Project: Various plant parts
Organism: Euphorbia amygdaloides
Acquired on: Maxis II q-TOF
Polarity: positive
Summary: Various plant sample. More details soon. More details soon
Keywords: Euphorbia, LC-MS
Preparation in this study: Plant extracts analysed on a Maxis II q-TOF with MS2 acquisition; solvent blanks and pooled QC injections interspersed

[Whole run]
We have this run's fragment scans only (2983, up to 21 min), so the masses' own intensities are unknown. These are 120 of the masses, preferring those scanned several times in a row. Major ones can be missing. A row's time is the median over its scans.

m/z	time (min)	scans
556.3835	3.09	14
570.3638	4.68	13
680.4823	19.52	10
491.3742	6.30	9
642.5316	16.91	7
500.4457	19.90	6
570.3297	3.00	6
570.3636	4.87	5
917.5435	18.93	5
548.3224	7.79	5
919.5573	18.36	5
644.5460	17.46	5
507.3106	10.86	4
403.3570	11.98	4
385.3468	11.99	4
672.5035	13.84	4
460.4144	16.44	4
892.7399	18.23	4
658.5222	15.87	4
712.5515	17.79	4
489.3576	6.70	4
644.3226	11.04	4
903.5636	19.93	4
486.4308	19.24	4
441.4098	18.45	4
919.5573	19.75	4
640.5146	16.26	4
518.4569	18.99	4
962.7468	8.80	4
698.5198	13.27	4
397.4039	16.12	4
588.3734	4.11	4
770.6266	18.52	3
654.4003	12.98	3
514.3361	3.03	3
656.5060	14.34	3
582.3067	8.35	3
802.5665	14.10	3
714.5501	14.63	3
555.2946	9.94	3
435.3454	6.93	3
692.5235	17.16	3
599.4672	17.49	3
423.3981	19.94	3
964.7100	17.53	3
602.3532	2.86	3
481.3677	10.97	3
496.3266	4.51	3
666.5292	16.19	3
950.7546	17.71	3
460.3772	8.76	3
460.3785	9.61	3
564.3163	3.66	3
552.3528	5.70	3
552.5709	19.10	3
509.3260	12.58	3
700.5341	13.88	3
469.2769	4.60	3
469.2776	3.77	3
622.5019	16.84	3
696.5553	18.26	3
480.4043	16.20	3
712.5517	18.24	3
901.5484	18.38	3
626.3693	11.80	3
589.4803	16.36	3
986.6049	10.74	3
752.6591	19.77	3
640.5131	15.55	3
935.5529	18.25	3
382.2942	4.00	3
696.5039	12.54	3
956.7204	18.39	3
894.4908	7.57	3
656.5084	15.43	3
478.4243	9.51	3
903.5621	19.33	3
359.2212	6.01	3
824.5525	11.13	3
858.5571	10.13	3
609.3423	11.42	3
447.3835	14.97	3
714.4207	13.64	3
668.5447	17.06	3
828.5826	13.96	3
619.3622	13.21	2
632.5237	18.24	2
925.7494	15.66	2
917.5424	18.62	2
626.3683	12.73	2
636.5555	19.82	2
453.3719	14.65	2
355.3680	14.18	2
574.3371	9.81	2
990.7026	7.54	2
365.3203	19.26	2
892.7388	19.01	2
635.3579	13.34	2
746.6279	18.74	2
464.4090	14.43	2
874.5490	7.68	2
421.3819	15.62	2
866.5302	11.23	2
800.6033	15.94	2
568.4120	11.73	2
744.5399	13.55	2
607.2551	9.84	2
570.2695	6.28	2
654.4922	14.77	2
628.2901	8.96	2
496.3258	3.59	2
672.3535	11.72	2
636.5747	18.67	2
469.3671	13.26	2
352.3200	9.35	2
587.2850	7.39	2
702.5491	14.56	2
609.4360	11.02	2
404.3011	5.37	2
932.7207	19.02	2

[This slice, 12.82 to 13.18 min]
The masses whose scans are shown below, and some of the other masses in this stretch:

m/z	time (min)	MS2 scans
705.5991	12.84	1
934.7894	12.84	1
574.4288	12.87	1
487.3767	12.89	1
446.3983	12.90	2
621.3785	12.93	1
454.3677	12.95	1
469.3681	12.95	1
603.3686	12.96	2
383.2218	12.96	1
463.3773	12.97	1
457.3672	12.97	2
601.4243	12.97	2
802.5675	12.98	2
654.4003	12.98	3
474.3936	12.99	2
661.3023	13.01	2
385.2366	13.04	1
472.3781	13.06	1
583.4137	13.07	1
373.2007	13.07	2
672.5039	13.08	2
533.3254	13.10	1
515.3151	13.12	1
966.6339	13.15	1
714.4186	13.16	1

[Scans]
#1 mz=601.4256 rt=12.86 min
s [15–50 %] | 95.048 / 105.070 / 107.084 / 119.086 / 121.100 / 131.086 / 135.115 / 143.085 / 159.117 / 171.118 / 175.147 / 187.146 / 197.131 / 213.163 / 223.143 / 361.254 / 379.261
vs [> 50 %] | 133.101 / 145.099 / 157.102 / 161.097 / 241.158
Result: Composition C40H57O4+; not identified further. Confidence 1.00. Class: Prenol lipids.
Peaks:
m/z 379.261 C26H35O2+
m/z 241.158 C17H21O+
m/z 213.163 C16H21+
m/z 197.131 C15H17+
m/z 187.146 C14H19+
m/z 175.147 C13H19+
m/z 143.085 C11H11+
m/z 135.115 C10H15+
m/z 131.086 C10H11+
m/z 105.070 C8H9+
m/z 95.048 C6H7O+

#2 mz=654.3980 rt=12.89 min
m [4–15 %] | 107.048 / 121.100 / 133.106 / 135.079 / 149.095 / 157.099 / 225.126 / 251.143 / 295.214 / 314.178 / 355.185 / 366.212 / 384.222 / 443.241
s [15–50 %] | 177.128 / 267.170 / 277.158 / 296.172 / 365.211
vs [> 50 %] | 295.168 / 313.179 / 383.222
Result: Unknown.

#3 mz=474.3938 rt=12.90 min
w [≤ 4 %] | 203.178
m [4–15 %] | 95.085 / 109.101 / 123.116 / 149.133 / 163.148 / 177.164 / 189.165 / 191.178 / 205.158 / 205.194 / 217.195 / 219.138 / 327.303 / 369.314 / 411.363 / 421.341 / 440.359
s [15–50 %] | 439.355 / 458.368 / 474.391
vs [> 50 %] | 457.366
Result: Composition C30H52NO3+; not identified further. Confidence 1.00.
Peaks:
m/z 474.391 precursor
m/z 457.366 C30H49O3+ loss of NH3
m/z 439.355 C30H47O2+ loss of H2O + NH3
m/z 369.314 C26H41O+
m/z 327.303 C24H39+
m/z 219.138 C14H19O2+
m/z 217.195 C16H25+
m/z 205.194 C15H25+
m/z 205.158 C14H21O+
m/z 191.178 C14H23+
m/z 177.164 C13H21+
m/z 123.116 C9H15+
m/z 109.101 C8H13+
m/z 95.085 C7H11+

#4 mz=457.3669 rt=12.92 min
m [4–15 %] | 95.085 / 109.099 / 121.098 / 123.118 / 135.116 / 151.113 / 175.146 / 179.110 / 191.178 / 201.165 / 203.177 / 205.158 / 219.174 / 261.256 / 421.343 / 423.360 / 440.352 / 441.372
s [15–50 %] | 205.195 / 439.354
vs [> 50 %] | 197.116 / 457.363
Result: Composition C30H49O3+; not identified further. Confidence 1.00.
Peaks:
m/z 457.363 precursor
m/z 439.354 C30H47O2+ loss of H2O
m/z 421.343 C30H45O+ loss of 2 H2O
m/z 261.256 C19H33+
m/z 205.158 C14H21O+
m/z 197.116 C11H17O3+
m/z 191.178 C14H23+
m/z 135.116 C10H15+
m/z 95.085 C7H11+
Chance of each structure for C30H48O3 [M+H]+:
Katonic acid, CC1(C(=O)O)CCC2(C)CCC3(C)C(=CCC4C5(C)CCC(O)C(C)(C)C5CCC43C)C2C1, p=0.09
28-oxoallobetulin, CC1(C)CCC23CCC4(C)C(CCC5C6(C)CCC(O)C(C)(C)C6CCC54C)C2C1OC3=O, p=0.03
something else, p=0.88

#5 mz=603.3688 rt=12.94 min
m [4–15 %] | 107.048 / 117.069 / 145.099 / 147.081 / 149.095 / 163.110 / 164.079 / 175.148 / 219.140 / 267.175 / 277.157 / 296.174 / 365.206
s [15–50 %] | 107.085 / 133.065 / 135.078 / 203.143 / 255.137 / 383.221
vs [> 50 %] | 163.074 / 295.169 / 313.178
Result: Fragments with one fitting formula: 117.069 C9H9+, 107.085 C8H11+.

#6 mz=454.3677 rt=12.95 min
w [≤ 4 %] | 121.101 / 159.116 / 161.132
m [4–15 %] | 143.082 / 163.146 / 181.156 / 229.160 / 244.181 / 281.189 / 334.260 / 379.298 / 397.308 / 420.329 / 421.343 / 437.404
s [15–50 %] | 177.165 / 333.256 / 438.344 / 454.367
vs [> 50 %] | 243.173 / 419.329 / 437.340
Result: Likely formula C30H44O2 ([M+NH4]+, ion C30H48NO2+). Confidence 0.93.
Peaks:
m/z 454.367 precursor
m/z 437.340 C30H45O2+ loss of NH3
m/z 419.329 C30H43O+ loss of H2O + NH3
m/z 397.308 C27H41O2+ loss of C3H7N
m/z 379.298 C27H39O+ loss of C3H9NO
m/z 281.189 C20H25O+
m/z 243.173 C17H23O+

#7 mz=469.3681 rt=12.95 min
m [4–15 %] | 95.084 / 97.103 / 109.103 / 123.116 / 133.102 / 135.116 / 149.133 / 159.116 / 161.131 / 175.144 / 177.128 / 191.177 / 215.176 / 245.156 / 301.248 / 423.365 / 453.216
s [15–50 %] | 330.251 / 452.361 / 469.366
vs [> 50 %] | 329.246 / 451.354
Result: Composition C31H49O3+; not identified further. Confidence 0.99.
Peaks:
m/z 469.366 precursor
m/z 452.361 C31H48O2+•
m/z 451.354 C31H47O2+ loss of H2O
m/z 329.246 C22H33O2+
m/z 159.116 C12H15+
m/z 149.133 C11H17+
m/z 135.116 C10H15+
m/z 123.116 C9H15+
m/z 95.084 C7H11+

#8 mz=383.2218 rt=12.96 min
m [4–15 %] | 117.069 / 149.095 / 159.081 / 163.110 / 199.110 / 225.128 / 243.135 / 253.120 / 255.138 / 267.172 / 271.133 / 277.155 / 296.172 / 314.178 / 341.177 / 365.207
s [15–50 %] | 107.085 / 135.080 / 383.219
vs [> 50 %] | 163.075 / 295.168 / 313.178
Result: Composition C24H31O4+; not identified further. Confidence 0.97.
Peaks:
m/z 383.219 precursor
m/z 313.178 C20H25O3+ loss of C4H6O
m/z 295.168 C20H23O2+ loss of C4H8O2
m/z 267.172 C19H23O+
m/z 253.120 C17H17O2+
m/z 199.110 C14H15O+
m/z 163.110 C11H15O+
m/z 163.075 C10H11O2+
m/z 149.095 C10H13O+
m/z 135.080 C9H11O+
m/z 117.069 C9H9+
m/z 107.085 C8H11+

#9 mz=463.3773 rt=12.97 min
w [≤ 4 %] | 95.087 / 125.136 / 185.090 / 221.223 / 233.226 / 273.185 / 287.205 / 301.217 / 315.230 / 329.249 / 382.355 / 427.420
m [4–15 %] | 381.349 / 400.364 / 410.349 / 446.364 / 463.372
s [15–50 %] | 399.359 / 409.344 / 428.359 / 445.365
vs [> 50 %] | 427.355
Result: Likely formula C29H50O4 ([M+H]+, ion C29H51O4+). A better scan would help confirm this. Confidence 0.84.
Peaks:
m/z 463.372 precursor
m/z 445.365 C29H49O3+ loss of H2O
m/z 427.355 C29H47O2+ loss of 2 H2O
m/z 409.344 C29H45O+ loss of 3 H2O
m/z 399.359 C28H47O+ loss of CH2O2 + H2O
m/z 381.349 C28H45+

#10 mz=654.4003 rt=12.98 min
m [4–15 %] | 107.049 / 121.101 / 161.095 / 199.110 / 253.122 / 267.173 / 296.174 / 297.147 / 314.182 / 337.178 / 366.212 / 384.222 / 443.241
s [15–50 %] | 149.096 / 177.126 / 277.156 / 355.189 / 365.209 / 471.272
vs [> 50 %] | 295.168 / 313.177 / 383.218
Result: Fragments with one fitting formula: 149.096 C10H13O+, 107.049 C7H7O+.

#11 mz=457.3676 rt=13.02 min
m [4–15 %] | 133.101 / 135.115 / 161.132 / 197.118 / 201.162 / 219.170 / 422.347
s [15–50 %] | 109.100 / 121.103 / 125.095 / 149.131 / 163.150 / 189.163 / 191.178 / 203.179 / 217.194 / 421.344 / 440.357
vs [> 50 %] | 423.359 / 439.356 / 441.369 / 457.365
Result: Composition C30H49O3+; not identified further.

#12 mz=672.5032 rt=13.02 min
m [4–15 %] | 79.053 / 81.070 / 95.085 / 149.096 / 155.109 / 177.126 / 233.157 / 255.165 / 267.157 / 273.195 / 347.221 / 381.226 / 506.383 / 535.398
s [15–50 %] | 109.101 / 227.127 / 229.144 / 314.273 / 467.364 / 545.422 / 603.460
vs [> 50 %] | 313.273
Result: Fragments with one fitting formula: 149.096 C10H13O+, 109.101 C8H13+, 95.085 C7H11+, 81.070 C6H9+, 79.053 C6H7+.

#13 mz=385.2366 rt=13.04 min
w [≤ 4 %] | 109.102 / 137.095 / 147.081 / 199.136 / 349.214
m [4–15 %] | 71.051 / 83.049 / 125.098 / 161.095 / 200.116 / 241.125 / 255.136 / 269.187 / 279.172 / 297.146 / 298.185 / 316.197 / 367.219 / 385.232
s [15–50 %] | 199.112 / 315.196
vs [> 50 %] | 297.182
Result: Ion formula probably C24H33O4+. A better scan would help confirm this. Much of the strong signal is not assigned to this ion.

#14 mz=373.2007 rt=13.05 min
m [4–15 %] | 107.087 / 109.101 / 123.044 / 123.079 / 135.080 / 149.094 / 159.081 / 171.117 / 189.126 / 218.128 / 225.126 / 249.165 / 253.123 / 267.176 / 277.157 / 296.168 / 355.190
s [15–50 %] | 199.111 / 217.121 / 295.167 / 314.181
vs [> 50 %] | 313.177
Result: Composition C22H29O5+; not identified further. Confidence 1.00.
Peaks:
m/z 355.190 C22H27O4+ loss of H2O
m/z 313.177 C20H25O3+ loss of C2H4O2
m/z 295.167 C20H23O2+ loss of C2H6O3
m/z 277.157 C20H21O+
m/z 225.126 C16H17O+
m/z 217.121 C14H17O2+
m/z 199.111 C14H15O+
m/z 189.126 C13H17O+
m/z 171.117 C13H15+
m/z 149.094 C10H13O+
m/z 135.080 C9H11O+
m/z 123.079 C8H11O+
m/z 123.044 C7H7O2+
m/z 109.101 C8H13+

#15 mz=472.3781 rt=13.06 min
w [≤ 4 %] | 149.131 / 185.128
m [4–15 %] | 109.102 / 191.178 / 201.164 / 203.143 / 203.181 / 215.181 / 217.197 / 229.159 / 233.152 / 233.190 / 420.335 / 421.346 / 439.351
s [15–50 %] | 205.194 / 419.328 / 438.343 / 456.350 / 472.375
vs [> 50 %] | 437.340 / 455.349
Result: Likely formula C30H46O3 ([M+NH4]+, ion C30H50NO3+). Confidence 0.94.
Peaks:
m/z 472.375 precursor
m/z 455.349 C30H47O3+ loss of NH3
m/z 437.340 C30H45O2+ loss of H2O + NH3
m/z 419.328 C30H43O+ loss of 2 H2O + NH3
m/z 233.152 C15H21O2+
m/z 205.194 C15H25+
m/z 203.143 C14H19O+
m/z 191.178 C14H23+

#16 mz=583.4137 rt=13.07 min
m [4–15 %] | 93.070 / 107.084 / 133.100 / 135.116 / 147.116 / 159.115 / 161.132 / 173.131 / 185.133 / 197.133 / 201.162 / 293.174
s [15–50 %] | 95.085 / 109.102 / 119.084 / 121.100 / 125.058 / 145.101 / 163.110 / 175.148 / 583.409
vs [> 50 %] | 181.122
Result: Composition C40H55O3+; not identified further. Confidence 0.97.
Peaks:
m/z 583.409 precursor
m/z 201.162 C15H21+
m/z 175.148 C13H19+
m/z 173.131 C13H17+
m/z 163.110 C11H15O+
m/z 159.115 C12H15+
m/z 147.116 C11H15+
m/z 145.101 C11H13+
m/z 135.116 C10H15+
m/z 125.058 C7H9O2+
m/z 119.084 C9H11+
m/z 95.085 C7H11+
m/z 93.070 C7H9+

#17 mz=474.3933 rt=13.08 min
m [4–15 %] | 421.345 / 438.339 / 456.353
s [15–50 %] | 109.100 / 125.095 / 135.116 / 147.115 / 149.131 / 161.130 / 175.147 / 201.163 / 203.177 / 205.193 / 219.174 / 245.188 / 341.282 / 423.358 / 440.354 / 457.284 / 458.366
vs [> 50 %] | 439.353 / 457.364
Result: Likely formula C30H48O3 ([M+NH4]+, ion C30H52NO3+). Confidence 0.95.
Peaks:
m/z 457.364 C30H49O3+ loss of NH3
m/z 439.353 C30H47O2+ loss of H2O + NH3
m/z 421.345 C30H45O+ loss of 2 H2O + NH3
m/z 341.282 C24H37O+
m/z 245.188 C17H25O+
m/z 219.174 C15H23O+
m/z 201.163 C15H21+
m/z 175.147 C13H19+
m/z 149.131 C11H17+
m/z 135.116 C10H15+
m/z 125.095 C8H13O+
m/z 109.100 C8H13+

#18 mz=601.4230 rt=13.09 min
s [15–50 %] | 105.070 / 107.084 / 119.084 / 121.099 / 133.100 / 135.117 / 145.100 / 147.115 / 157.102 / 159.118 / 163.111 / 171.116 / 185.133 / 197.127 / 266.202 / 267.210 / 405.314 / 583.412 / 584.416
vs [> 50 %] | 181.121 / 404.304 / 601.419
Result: Composition C40H57O4+; not identified further. Confidence 1.00.
Peaks:
m/z 601.419 precursor
m/z 583.412 C40H55O3+ loss of H2O
m/z 405.314 C29H41O+
m/z 404.304 C29H40O+•
m/z 267.210 C20H27+
m/z 266.202 C20H26+•
m/z 181.121 C11H17O2+
m/z 171.116 C13H15+
m/z 163.111 C11H15O+
m/z 147.115 C11H15+
m/z 145.100 C11H13+
m/z 135.117 C10H15+
m/z 107.084 C8H11+
m/z 105.070 C8H9+

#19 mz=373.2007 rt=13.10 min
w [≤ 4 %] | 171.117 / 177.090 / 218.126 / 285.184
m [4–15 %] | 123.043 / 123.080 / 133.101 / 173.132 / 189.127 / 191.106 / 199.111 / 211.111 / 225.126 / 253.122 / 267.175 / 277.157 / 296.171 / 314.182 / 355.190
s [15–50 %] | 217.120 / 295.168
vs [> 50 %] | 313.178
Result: Likely formula C22H28O5 ([M+H]+, ion C22H29O5+). Confidence 0.83.
Peaks:
m/z 355.190 C22H27O4+ loss of H2O
m/z 313.178 C20H25O3+ loss of C2H4O2
m/z 295.168 C20H23O2+ loss of C2H6O3
m/z 277.157 C20H21O+
m/z 225.126 C16H17O+
m/z 211.111 C15H15O+
m/z 199.111 C14H15O+
m/z 191.106 C12H15O2+
m/z 189.127 C13H17O+
m/z 173.132 C13H17+
m/z 123.080 C8H11O+
m/z 123.043 C7H7O2+

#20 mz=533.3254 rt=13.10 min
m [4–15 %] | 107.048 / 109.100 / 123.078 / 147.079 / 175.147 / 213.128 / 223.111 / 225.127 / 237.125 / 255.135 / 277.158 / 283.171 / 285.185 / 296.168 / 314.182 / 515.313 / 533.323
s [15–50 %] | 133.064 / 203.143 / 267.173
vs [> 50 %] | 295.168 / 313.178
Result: Composition C34H45O5+; not identified further. Confidence 0.91.
Peaks:
m/z 533.323 precursor
m/z 515.313 C34H43O4+ loss of H2O
m/z 313.178 C20H25O3+
m/z 295.168 C20H23O2+
m/z 277.158 C20H21O+
m/z 267.173 C19H23O+
m/z 237.125 C17H17O+
m/z 225.127 C16H17O+
m/z 223.111 C16H15O+
m/z 203.143 C14H19O+
m/z 175.147 C13H19+
m/z 147.079 C10H11O+
m/z 133.064 C9H9O+
m/z 109.100 C8H13+
m/z 107.048 C7H7O+

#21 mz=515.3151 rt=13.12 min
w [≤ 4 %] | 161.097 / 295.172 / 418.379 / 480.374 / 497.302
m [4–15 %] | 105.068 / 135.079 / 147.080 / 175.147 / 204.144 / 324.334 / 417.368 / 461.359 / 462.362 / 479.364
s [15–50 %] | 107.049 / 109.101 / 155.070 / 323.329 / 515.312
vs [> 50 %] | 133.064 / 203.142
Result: Ion formula probably C34H43O4+. This ion alone may not settle the call. Confidence 0.88.
Peaks:
m/z 515.312 precursor
m/z 203.142 C14H19O+
m/z 175.147 C13H19+
m/z 155.070 C8H11O3+
m/z 147.080 C10H11O+
m/z 135.079 C9H11O+
m/z 133.064 C9H9O+
m/z 109.101 C8H13+
m/z 107.049 C7H7O+

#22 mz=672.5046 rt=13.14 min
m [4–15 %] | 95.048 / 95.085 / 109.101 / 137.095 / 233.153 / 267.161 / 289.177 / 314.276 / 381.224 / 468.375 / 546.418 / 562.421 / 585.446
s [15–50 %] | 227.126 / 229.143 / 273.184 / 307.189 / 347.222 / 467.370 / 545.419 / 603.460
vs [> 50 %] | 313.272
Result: Fragments with one fitting formula: 137.095 C9H13O+, 95.085 C7H11+.

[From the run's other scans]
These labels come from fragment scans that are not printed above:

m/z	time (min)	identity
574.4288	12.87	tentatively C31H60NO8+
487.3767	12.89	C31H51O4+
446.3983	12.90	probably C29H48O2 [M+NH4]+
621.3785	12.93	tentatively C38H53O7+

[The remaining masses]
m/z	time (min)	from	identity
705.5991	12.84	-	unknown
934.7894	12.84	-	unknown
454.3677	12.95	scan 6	probably C30H44O2 [M+NH4]+
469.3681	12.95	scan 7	C31H49O3+
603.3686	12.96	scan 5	unknown
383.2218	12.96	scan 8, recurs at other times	C24H31O4+ (perhaps background, or a peak's tail)
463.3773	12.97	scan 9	probably C29H50O4 [M+H]+
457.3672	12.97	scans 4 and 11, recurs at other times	C30H49O3+ (perhaps background, or a peak's tail)
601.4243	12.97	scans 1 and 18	C40H57O4+
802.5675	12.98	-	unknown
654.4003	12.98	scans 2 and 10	unknown
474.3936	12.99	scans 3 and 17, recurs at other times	probably C30H48O3 [M+NH4]+ (perhaps background, or a peak's tail)
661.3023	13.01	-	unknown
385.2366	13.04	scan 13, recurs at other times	tentatively C24H33O4+ (the spectrum may be mixed) (perhaps background, or a peak's tail)
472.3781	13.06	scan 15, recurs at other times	probably C30H46O3 [M+NH4]+ (perhaps background, or a peak's tail)
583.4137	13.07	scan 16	C40H55O3+
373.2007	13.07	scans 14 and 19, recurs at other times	probably C22H28O5 [M+H]+ (perhaps background, or a peak's tail)
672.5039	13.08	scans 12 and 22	unknown
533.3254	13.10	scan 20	C34H45O5+
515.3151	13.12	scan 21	tentatively C34H43O4+
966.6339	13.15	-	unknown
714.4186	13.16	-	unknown